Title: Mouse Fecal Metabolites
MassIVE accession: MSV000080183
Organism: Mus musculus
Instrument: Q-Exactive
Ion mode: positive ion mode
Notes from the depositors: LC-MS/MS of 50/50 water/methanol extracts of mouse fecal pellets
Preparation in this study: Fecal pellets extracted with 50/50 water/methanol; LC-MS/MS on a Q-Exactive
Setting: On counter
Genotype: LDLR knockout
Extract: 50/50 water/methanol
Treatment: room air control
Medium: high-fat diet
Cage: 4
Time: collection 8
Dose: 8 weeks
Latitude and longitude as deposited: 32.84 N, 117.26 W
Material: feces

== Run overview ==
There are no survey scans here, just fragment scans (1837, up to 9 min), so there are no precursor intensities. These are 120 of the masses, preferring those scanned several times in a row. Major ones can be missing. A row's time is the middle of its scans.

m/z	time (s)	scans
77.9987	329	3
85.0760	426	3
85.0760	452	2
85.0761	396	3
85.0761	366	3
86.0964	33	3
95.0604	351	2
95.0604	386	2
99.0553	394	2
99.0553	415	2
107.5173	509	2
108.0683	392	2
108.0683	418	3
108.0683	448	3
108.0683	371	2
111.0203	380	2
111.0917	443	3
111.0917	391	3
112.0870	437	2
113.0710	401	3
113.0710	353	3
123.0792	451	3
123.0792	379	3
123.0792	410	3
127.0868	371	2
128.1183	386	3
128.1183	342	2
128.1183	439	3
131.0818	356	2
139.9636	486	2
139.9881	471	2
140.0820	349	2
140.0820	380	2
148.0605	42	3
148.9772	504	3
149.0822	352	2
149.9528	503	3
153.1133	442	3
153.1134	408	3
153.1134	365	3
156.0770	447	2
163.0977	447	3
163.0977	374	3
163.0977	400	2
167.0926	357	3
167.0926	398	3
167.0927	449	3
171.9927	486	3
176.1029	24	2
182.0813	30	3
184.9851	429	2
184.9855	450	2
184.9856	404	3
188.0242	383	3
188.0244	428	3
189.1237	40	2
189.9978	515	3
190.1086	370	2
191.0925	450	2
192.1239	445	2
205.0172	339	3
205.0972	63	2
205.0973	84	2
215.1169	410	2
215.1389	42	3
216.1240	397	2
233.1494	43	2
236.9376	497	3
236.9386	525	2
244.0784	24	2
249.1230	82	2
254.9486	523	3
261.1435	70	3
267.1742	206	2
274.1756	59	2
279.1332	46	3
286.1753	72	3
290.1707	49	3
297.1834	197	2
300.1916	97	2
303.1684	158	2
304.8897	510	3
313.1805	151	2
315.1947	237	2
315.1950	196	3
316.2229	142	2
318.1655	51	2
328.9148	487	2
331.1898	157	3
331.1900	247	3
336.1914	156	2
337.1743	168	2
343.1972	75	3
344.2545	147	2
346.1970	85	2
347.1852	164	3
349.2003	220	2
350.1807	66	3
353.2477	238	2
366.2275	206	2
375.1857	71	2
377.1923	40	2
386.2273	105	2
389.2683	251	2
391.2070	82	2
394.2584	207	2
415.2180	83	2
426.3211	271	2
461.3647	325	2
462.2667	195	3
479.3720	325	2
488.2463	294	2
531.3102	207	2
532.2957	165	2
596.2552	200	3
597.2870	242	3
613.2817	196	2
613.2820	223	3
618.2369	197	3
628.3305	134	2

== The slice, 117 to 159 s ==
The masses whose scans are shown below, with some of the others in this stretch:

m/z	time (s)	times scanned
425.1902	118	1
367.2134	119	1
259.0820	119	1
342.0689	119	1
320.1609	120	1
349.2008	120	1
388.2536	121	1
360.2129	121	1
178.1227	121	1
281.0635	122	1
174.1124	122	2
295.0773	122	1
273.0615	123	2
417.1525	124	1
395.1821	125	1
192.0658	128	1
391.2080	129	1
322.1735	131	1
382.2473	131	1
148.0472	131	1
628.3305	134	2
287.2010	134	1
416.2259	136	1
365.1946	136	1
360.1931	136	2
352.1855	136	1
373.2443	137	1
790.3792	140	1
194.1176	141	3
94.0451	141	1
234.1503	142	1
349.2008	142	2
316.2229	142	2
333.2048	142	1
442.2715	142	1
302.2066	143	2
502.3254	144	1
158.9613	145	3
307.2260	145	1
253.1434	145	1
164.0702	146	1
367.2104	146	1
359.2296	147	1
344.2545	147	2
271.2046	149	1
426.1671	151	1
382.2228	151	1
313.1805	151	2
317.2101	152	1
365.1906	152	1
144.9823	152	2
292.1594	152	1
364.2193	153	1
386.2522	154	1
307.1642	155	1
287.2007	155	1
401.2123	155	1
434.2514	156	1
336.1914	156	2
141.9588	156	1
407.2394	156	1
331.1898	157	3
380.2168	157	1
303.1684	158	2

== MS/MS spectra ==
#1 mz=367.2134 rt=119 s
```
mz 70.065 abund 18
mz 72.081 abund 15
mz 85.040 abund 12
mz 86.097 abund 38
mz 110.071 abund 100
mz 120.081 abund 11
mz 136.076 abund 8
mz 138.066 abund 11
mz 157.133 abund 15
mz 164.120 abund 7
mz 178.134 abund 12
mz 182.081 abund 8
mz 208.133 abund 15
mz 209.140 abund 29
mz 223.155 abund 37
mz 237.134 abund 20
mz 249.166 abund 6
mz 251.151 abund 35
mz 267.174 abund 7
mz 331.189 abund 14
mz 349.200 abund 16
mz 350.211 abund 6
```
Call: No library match. Ranked ion formulas (unconfirmed): C21H27N4O2+, score 0.23. Small ions: 136.076 C8H10NO+, 120.081 C8H10N+, 86.097 C5H12N+, 85.040 C3H5N2O+, 72.081 C4H10N+, 70.065 C4H8N+.

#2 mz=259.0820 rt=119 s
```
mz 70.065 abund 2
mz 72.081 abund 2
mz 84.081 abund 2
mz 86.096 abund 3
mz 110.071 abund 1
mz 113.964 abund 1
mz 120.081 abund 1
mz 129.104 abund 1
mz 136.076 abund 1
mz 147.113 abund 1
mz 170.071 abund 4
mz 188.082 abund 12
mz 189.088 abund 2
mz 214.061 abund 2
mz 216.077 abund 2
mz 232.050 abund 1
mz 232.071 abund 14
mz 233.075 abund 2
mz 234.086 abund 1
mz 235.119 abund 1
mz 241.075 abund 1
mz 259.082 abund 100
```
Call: Ion C12H11N4O3+, likely [M+H]+ of C12H10N4O3; structure open. (p = 0.85). Likely class: Pteridines and derivatives.
Peak assignments: 259.082 = precursor; 232.071 = C11H10N3O3+ loss of HCN; 216.077 = C11H10N3O2+ loss of HNCO; 214.061 = C11H8N3O2+ loss of CH3NO; 188.082 = C10H10N3O+ loss of C2HNO2; 170.071 = C10H8N3+ loss of C2H3NO3
Structure candidates for C12H10N4O3 [M+H]+, most likely first: 11-hydroxylumichrome, Cc1cc2nc3[nH]c(=O)[nH]c(=O)c3nc2cc1CO 17%; 8-methoxy-7-methyl-1H-benzo[g]pteridine-2,4-dione, COc1cc2nc3[nH]c(=O)[nH]c(=O)c3nc2cc1C 4%; 8-(hydroxymethyl)-7-methyl-1H-benzo[g]pteridine-2,4-dione, Cc1cc2nc3c(=O)[nH]c(=O)nc-3[nH]c2cc1CO (in silico) 3%; not listed 76%

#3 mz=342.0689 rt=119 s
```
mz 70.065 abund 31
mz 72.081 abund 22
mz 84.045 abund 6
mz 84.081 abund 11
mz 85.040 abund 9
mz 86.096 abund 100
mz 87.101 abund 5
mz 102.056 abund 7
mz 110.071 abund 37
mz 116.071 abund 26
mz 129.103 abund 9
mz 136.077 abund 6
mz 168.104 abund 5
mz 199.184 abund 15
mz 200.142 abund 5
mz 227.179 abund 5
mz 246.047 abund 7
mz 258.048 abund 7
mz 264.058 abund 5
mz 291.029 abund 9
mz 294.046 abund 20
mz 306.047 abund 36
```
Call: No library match. Ranked ion formulas (unconfirmed): C11H12N5O8+, score 0.08. Precursor loses 2 H2O to 306.047. Small ions: 129.103 C6H13N2O+, 116.071 C5H10NO2+, 86.096 C5H12N+, 85.040 C3H5N2O+, 84.081 C5H10N+, 84.045 C4H6NO+, 72.081 C4H10N+, 70.065 C4H8N+.

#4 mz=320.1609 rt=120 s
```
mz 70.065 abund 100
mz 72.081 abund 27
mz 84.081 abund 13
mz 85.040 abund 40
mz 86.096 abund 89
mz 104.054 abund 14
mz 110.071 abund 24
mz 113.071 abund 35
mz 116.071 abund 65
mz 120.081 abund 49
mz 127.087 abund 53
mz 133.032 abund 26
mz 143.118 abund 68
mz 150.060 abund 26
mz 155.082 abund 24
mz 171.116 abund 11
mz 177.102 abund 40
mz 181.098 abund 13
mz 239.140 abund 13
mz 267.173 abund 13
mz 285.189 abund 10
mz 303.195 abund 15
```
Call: Best ion formula, uncertain: C16H22N3O4+. (p = 0.72).
Peak assignments: 239.140 = C12H19N2O3+ loss of C4H3NO; 181.098 = C9H13N2O2+; 177.102 = C10H13N2O+; 171.116 = C13H15+; 155.082 = C7H11N2O2+; 143.118 = C7H15N2O+; 127.087 = C6H11N2O+; 120.081 = C8H10N+; 116.071 = C5H10NO2+; 113.071 = C5H9N2O+; 110.071 = C5H8N3+; 86.096 = C5H12N+; 85.040 = C3H5N2O+; 84.081 = C5H10N+; 72.081 = C4H10N+; 70.065 = C4H8N+
Structure candidates for C16H21N3O4 [M+H]+, most likely first: Pro-Gly-Phe, O=C(CNC(=O)C1CCCN1)NC(Cc1ccccc1)C(=O)O 13%; Phe-Pro-Gly, NC(Cc1ccccc1)C(=O)N1CCCC1C(=O)NCC(=O)O 8%; Gly-Pro-Phe, NCC(=O)N1CCCC1C(=O)NC(Cc1ccccc1)C(=O)O 6%; not listed 73%

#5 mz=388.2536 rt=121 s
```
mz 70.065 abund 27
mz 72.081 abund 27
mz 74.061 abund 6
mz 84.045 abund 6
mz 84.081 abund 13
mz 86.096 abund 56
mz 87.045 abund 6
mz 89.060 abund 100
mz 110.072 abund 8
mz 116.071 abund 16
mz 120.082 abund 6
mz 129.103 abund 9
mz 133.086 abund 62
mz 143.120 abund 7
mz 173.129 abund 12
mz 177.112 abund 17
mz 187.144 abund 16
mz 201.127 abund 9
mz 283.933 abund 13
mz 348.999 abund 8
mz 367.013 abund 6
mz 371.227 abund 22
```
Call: Composition C16H38NO9+; not identified further. (p = 0.94). Likely class: Organooxygen compounds. This scan alone may not settle the call.
Peak assignments: 371.227 = C16H35O9+ loss of NH3; 201.127 = C14H17O+; 177.112 = C8H17O4+; 133.086 = C6H13O3+; 89.060 = C4H9O2+; 87.045 = C4H7O2+

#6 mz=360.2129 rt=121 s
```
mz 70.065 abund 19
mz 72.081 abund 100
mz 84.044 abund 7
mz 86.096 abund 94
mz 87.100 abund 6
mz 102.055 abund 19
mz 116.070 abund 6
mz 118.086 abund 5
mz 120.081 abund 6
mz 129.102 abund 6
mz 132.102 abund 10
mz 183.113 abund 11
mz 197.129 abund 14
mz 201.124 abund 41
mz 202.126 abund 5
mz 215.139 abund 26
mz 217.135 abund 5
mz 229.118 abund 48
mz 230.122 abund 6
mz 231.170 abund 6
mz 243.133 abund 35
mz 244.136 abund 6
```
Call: Ion C16H30N3O6+, likely [M+H]+ of C16H29N3O6; structure open. (p = 1.00).
Peak assignments: 243.133 = C11H19N2O4+; 231.170 = C11H23N2O3+; 229.118 = C10H17N2O4+; 217.135 = C13H17N2O+; 215.139 = C10H19N2O3+; 201.124 = C9H17N2O3+; 197.129 = C10H17N2O2+; 183.113 = C9H15N2O2+; 132.102 = C6H14NO2+; 129.102 = C6H13N2O+; 120.081 = C8H10N+; 118.086 = C5H12NO2+; 116.070 = C5H10NO2+; 102.055 = C4H8NO2+; 86.096 = C5H12N+; 84.044 = C4H6NO+; 72.081 = C4H10N+; 70.065 = C4H8N+
Structure candidates for C16H29N3O6 [M+H]+, most likely first: Val-Glu-Ile, CCC(C)C(NC(=O)C(CCC(=O)O)NC(=O)C(N)C(C)C)C(=O)O 7%; Glu-Val-Ile, CCC(C)C(NC(=O)C(NC(=O)C(N)CCC(=O)O)C(C)C)C(=O)O 3%; not listed 90%

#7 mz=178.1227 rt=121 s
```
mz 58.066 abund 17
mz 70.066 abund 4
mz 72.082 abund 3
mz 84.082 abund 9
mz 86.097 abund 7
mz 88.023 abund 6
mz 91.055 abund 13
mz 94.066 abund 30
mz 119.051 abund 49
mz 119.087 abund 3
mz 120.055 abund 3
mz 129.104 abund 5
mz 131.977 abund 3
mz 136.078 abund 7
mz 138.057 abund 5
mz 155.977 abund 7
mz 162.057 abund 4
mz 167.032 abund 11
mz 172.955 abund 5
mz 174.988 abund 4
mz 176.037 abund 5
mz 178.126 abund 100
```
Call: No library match. No confident formula. Small ions: 72.082 C4H10N+, 70.066 C4H8N+, 58.066 C3H8N+.

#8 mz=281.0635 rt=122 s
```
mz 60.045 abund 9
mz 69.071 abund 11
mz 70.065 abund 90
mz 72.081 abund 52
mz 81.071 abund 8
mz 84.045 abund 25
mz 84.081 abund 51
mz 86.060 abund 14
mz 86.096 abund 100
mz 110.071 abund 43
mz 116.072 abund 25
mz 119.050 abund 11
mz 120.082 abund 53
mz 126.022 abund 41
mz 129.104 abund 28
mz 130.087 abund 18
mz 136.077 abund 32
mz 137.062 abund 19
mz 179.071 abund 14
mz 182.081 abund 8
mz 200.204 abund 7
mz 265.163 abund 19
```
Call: Elutes with scan 2, and together they fit one molecule, C12H10N4O3, as [M+H]+ there and [M+Na]+ here. That would make the ion C12H10N4NaO3+.

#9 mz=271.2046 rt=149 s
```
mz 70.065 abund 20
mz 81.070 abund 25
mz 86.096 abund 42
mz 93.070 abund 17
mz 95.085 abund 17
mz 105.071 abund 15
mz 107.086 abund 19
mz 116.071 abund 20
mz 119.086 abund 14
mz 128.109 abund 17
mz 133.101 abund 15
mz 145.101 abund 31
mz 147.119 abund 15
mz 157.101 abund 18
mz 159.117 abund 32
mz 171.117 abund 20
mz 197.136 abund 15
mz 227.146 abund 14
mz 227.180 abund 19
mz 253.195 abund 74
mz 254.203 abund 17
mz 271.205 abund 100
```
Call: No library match. No confident formula. Precursor loses H2O to 253.195. Small ions: 171.117 C13H15+, 159.117 C12H15+, 157.101 C12H13+, 145.101 C11H13+, 133.101 C10H13+, 119.086 C9H11+, 107.086 C8H11+, 95.085 C7H11+, 93.070 C7H9+, 81.070 C6H9+, 70.065 C4H8N+.

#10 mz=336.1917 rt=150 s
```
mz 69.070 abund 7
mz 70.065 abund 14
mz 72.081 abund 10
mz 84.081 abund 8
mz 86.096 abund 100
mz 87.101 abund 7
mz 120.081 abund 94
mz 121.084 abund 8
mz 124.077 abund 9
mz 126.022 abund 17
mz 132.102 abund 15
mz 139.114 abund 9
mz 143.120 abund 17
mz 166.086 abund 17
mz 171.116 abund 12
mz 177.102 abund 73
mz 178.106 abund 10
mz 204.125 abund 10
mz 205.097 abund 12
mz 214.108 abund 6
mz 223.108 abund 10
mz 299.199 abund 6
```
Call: Tentatively Gly-Leu-Phe, CC(C)CC(NC(=O)CN)C(=O)NC(Cc1ccccc1)C(=O)O or a related isomer (C17H25N3O4, [M+H]+). (p = 0.51).
Peak assignments: 223.108 = C11H15N2O3+; 214.108 = C10H16NO4+; 205.097 = C11H13N2O2+; 204.125 = C12H16N2O+•; 177.102 = C10H13N2O+; 166.086 = C9H12NO2+; 132.102 = C6H14NO2+; 120.081 = C8H10N+; 86.096 = C5H12N+; 84.081 = C5H10N+; 72.081 = C4H10N+; 70.065 = C4H8N+; 69.070 = C5H9+
Structure candidates for C17H25N3O4 [M+H]+, most likely first: Gly-Leu-Phe, CC(C)CC(NC(=O)CN)C(=O)NC(Cc1ccccc1)C(=O)O 29%; Gly-Phe-Leu, CC(C)CC(NC(=O)C(Cc1ccccc1)NC(=O)CN)C(=O)O 5%; Gly-Phe-Ile, CCC(C)C(NC(=O)C(Cc1ccccc1)NC(=O)CN)C(=O)O 5%; Gly-Ile-Phe, CCC(C)C(NC(=O)CN)C(=O)NC(Cc1ccccc1)C(=O)O 5%; not listed 56%

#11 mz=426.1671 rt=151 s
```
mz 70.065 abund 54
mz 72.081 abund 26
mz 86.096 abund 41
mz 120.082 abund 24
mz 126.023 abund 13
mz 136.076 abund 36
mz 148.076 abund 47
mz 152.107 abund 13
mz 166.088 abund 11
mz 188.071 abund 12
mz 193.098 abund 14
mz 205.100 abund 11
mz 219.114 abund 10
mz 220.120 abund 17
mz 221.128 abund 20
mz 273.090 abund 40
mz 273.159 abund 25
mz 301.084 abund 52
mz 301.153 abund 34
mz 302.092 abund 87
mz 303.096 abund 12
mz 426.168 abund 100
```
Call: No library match. No confident formula. Small ions: 136.076 C8H10NO+, 86.096 C5H12N+, 72.081 C4H10N+, 70.065 C4H8N+.

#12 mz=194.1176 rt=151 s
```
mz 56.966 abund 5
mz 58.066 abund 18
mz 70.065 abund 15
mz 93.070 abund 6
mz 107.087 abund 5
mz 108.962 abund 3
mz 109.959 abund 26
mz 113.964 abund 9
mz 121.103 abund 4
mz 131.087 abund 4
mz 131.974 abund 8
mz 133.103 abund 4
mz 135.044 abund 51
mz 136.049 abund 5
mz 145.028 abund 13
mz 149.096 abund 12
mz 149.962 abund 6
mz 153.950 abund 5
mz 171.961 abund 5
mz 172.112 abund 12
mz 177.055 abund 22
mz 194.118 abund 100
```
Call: Ion C11H16NO2+, likely [M+H]+ of C11H15NO2; structure open.

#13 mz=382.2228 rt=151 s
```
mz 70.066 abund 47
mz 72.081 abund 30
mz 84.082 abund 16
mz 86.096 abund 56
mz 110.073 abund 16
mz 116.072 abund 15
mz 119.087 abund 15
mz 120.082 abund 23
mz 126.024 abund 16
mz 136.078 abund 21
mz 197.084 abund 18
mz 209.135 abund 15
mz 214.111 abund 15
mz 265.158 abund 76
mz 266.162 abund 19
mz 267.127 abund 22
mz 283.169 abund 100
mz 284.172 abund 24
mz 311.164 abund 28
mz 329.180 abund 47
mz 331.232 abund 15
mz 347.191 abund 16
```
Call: Best ion formula, uncertain: C20H32NO6+. This scan alone may not settle the call. (p = 0.86).
Peak assignments: 311.164 = C20H23O3+; 283.169 = C19H23O2+; 267.127 = C17H17NO2+•; 265.158 = C19H21O+; 197.084 = C13H11NO+•

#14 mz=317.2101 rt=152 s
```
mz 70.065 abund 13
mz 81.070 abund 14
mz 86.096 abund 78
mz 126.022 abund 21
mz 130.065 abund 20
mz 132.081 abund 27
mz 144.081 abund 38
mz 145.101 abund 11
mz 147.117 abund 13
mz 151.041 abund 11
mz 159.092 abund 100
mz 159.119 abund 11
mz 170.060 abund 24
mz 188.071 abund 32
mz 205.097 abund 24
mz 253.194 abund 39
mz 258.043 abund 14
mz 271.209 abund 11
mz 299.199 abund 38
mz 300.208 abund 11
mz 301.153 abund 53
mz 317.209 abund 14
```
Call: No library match. No confident formula. Precursor loses H2O to 299.199, CH2O2 + H2O to 253.194. Small ions: 147.117 C11H15+, 145.101 C11H13+, 86.096 C5H12N+, 81.070 C6H9+, 70.065 C4H8N+.

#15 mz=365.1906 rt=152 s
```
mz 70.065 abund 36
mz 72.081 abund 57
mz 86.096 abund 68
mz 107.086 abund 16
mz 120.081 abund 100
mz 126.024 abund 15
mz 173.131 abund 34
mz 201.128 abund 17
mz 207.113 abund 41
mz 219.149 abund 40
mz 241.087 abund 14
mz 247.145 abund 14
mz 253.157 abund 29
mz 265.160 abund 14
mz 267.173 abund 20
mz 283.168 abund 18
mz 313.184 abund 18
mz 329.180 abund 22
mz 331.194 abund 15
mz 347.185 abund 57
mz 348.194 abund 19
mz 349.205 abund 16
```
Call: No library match. No confident formula. Small ions: 120.081 C8H10N+, 107.086 C8H11+, 86.096 C5H12N+, 72.081 C4H10N+, 70.065 C4H8N+.

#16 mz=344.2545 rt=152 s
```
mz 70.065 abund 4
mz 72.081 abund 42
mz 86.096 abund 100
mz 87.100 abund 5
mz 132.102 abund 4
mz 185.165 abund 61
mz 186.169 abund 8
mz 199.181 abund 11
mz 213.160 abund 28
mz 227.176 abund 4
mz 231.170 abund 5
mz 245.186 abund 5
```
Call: Ion C17H34N3O4+, likely [M+H]+ of C17H33N3O4; structure open. (p = 0.99). Likely class: Polypeptides.
Peak assignments: 245.186 = C12H25N2O3+ loss of C5H9NO; 231.170 = C11H23N2O3+; 227.176 = C12H23N2O2+; 213.160 = C11H21N2O2+; 199.181 = C11H23N2O+; 185.165 = C10H21N2O+; 132.102 = C6H14NO2+; 86.096 = C5H12N+; 72.081 = C4H10N+; 70.065 = C4H8N+
Structure candidates for C17H33N3O4 [M+H]+, most likely first: Val-Ile-Ile, CCC(C)C(NC(=O)C(NC(=O)C(N)C(C)C)C(C)CC)C(=O)O 6%; Val-Ile-Leu, CCC(C)C(NC(=O)C(N)C(C)C)C(=O)NC(CC(C)C)C(=O)O 4%; Val-Leu-Ile, CCC(C)C(NC(=O)C(CC(C)C)NC(=O)C(N)C(C)C)C(=O)O 3%; not listed 87%

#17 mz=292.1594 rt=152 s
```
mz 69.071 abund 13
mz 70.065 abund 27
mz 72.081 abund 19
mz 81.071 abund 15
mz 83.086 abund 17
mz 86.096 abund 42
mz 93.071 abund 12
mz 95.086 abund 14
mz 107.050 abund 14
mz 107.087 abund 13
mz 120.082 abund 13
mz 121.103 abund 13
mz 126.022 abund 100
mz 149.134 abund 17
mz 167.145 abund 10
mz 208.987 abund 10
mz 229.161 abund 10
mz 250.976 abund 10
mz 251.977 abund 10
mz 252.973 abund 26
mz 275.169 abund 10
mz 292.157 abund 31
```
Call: A weak lead: FA 11:1 amide of taurine, C13H25NO4S, [M+H]+. (p = 0.74).
Peak assignments: 292.157 = precursor; 126.022 = C2H8NO3S+; 95.086 = C7H11+; 93.071 = C7H9+; 86.096 = C5H12N+; 83.086 = C6H11+; 81.071 = C6H9+; 72.081 = C4H10N+; 70.065 = C4H8N+; 69.071 = C5H9+

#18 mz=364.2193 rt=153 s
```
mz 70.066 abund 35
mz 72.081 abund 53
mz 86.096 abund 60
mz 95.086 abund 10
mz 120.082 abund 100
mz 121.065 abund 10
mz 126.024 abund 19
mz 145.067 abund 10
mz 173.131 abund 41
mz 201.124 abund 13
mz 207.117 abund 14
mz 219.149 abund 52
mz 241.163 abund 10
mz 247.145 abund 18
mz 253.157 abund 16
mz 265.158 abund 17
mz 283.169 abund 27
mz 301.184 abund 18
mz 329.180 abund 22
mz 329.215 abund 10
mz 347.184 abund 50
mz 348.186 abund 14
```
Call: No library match. No confident formula. Small ions: 95.086 C7H11+, 86.096 C5H12N+, 72.081 C4H10N+, 70.066 C4H8N+.

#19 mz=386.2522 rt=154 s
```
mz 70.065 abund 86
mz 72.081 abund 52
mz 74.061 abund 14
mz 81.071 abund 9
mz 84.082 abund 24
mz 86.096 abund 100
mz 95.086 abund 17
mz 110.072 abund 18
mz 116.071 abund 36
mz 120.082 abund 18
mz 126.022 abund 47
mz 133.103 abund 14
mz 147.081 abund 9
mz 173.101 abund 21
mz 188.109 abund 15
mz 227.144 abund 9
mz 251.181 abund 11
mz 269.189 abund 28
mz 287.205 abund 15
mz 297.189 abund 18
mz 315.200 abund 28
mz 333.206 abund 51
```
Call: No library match. No confident formula. Small ions: 116.071 C5H10NO2+, 95.086 C7H11+, 86.096 C5H12N+, 84.082 C5H10N+, 81.071 C6H9+, 74.061 C3H8NO+, 72.081 C4H10N+, 70.065 C4H8N+.

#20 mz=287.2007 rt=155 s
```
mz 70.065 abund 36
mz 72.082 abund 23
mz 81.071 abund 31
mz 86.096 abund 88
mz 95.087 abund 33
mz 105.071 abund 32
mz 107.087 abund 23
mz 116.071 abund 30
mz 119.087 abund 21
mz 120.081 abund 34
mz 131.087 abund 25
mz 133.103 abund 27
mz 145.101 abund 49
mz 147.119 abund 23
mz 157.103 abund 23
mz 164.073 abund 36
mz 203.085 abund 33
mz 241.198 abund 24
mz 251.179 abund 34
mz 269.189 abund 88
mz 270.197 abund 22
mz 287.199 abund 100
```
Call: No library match. No confident formula. Precursor loses H2O to 269.189, 2 H2O to 251.179. Small ions: 145.101 C11H13+, 86.096 C5H12N+, 81.071 C6H9+, 72.082 C4H10N+, 70.065 C4H8N+.

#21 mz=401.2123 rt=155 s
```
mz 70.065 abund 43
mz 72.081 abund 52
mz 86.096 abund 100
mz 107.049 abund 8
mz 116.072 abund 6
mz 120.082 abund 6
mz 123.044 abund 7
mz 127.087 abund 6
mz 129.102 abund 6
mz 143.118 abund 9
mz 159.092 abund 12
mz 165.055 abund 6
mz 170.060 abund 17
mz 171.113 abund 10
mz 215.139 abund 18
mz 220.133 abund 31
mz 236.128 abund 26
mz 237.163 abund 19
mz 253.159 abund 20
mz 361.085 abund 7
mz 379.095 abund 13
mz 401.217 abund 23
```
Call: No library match. No confident formula. Small ions: 159.092 C10H11N2+, 86.096 C5H12N+, 72.081 C4H10N+, 70.065 C4H8N+.

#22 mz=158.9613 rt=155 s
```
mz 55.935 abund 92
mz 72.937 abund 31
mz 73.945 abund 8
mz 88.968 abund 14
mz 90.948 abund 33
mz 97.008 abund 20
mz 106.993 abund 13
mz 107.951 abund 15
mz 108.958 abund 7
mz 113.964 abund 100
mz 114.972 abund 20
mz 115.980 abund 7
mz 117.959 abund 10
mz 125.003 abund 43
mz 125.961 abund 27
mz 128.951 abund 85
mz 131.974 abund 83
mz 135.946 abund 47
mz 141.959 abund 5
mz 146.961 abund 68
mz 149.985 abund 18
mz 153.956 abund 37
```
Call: Reads as inorganic or metal-containing ion. (p = 0.80)

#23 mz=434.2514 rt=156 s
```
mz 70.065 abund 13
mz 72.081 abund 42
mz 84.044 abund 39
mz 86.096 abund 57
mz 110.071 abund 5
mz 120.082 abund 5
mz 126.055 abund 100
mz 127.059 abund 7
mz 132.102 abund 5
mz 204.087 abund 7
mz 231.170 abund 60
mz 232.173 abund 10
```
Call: Ion C19H36N3O8+, likely [M+H]+ of C19H35N3O8; structure open. (p = 0.88).
Peak assignments: 231.170 = C11H23N2O3+; 204.087 = C8H14NO5+; 132.102 = C6H14NO2+; 126.055 = C6H8NO2+; 110.071 = C5H8N3+; 86.096 = C5H12N+; 84.044 = C4H6NO+; 72.081 = C4H10N+; 70.065 = C4H8N+

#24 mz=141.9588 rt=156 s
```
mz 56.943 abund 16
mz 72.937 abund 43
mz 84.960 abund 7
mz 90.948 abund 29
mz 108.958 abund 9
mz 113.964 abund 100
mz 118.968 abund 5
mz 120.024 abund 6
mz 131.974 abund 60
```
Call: Reads as inorganic or metal-containing ion. (p = 0.80)

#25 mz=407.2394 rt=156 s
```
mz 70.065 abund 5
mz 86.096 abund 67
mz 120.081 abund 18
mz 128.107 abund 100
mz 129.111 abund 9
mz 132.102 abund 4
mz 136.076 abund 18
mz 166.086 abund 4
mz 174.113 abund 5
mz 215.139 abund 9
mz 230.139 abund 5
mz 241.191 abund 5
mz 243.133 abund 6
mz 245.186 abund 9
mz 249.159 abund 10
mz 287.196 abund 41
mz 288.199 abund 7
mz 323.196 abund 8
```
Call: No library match. Ranked ion formulas (unconfirmed): C18H35N2O8+, score 0.14. Small ions: 136.076 C8H10NO+, 120.081 C8H10N+, 86.096 C5H12N+, 70.065 C4H8N+.

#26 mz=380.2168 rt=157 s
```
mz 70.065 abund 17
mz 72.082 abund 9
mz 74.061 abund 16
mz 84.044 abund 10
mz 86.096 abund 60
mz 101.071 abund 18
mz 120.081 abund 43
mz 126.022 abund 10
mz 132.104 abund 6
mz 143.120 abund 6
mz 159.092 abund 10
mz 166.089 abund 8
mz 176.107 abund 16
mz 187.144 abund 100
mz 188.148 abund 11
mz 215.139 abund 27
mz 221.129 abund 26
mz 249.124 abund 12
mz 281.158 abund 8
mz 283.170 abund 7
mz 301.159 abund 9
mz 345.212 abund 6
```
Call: Tentatively Thr-Ile-Phe, CCC(C)C(NC(=O)C(N)C(C)O)C(=O)NC(Cc1ccccc1)C(=O)O or a related isomer (C19H29N3O5, [M+H]+). (p = 0.52). Likely class: Polypeptides.
Peak assignments: 249.124 = C13H17N2O3+; 221.129 = C12H17N2O2+; 215.139 = C10H19N2O3+; 187.144 = C9H19N2O2+; 176.107 = C11H14NO+; 159.092 = C10H11N2+; 120.081 = C8H10N+; 101.071 = C4H9N2O+; 86.096 = C5H12N+; 84.044 = C4H6NO+; 74.061 = C3H8NO+; 72.082 = C4H10N+; 70.065 = C4H8N+
Structure candidates for C19H29N3O5 [M+H]+, most likely first: Thr-Ile-Phe, CCC(C)C(NC(=O)C(N)C(C)O)C(=O)NC(Cc1ccccc1)C(=O)O 44%; Thr-Leu-Phe, CC(C)CC(NC(=O)C(N)C(C)O)C(=O)NC(Cc1ccccc1)C(=O)O 7%; not listed 49%

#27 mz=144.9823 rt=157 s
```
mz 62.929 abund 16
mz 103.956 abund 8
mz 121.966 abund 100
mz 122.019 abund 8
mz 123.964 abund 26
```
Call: Reads as inorganic or metal-containing ion. (p = 0.80)

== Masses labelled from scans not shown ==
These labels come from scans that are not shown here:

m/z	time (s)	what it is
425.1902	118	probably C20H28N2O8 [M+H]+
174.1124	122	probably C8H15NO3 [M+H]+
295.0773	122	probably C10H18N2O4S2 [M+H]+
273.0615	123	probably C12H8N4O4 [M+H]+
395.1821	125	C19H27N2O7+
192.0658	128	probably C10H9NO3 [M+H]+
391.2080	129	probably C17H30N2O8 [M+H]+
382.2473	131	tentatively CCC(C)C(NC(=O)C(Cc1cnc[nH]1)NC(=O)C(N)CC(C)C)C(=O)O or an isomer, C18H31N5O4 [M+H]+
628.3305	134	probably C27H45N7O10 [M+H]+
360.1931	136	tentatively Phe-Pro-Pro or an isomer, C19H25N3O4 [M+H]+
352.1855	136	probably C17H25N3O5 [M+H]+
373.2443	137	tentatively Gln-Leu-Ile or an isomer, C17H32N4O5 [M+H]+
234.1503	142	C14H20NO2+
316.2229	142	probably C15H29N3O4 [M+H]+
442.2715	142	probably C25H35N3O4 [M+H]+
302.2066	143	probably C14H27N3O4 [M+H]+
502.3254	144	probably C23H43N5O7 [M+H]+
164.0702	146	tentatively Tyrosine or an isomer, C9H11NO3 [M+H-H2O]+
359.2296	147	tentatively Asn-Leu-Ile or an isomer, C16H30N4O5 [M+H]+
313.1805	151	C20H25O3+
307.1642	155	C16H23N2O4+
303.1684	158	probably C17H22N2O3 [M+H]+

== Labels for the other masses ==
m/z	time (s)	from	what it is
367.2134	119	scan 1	unlabelled
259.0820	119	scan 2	probably C12H10N4O3 [M+H]+
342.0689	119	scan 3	unlabelled
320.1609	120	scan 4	tentatively C16H22N3O4+
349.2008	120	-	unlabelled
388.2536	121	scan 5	probably C16H38NO9+
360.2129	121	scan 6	probably C16H29N3O6 [M+H]+
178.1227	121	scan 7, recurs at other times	unlabelled (perhaps background, or a peak's tail)
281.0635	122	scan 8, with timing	probably [M+Na]+ of the molecule that gives 259.0820 (C12H10N4O3)
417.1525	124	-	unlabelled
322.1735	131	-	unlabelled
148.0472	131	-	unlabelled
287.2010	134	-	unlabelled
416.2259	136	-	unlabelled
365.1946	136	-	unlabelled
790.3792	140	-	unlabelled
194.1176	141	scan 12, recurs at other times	probably C11H15NO2 [M+H]+ (perhaps background, or a peak's tail)
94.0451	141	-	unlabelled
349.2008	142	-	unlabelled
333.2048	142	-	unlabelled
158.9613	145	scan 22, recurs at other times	probably an inorganic or metal-containing ion (perhaps background, or a peak's tail)
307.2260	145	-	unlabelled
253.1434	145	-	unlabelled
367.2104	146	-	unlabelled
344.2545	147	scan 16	probably C17H33N3O4 [M+H]+
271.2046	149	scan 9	unlabelled
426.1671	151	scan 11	unlabelled
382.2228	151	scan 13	tentatively C20H32NO6+
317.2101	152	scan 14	unlabelled
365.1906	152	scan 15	unlabelled
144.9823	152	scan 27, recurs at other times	probably an inorganic or metal-containing ion (perhaps background, or a peak's tail)
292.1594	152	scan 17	tentatively FA 11:1 amide of taurine, C13H25NO4S [M+H]+
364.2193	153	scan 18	unlabelled
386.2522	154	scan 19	unlabelled
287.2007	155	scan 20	unlabelled
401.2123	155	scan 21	unlabelled
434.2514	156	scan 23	probably C19H35N3O8 [M+H]+
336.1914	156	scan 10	tentatively Gly-Leu-Phe or an isomer, C17H25N3O4 [M+H]+
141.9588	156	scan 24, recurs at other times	probably an inorganic or metal-containing ion (perhaps background, or a peak's tail)
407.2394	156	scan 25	unlabelled
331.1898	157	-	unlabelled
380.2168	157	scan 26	tentatively Thr-Ile-Phe or an isomer, C19H29N3O5 [M+H]+

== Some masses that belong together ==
- At 119 s, 2 masses probably come from one molecule, C12H10N4O3: 259.0820 [M+H]+ and 281.0635 [M+Na]+.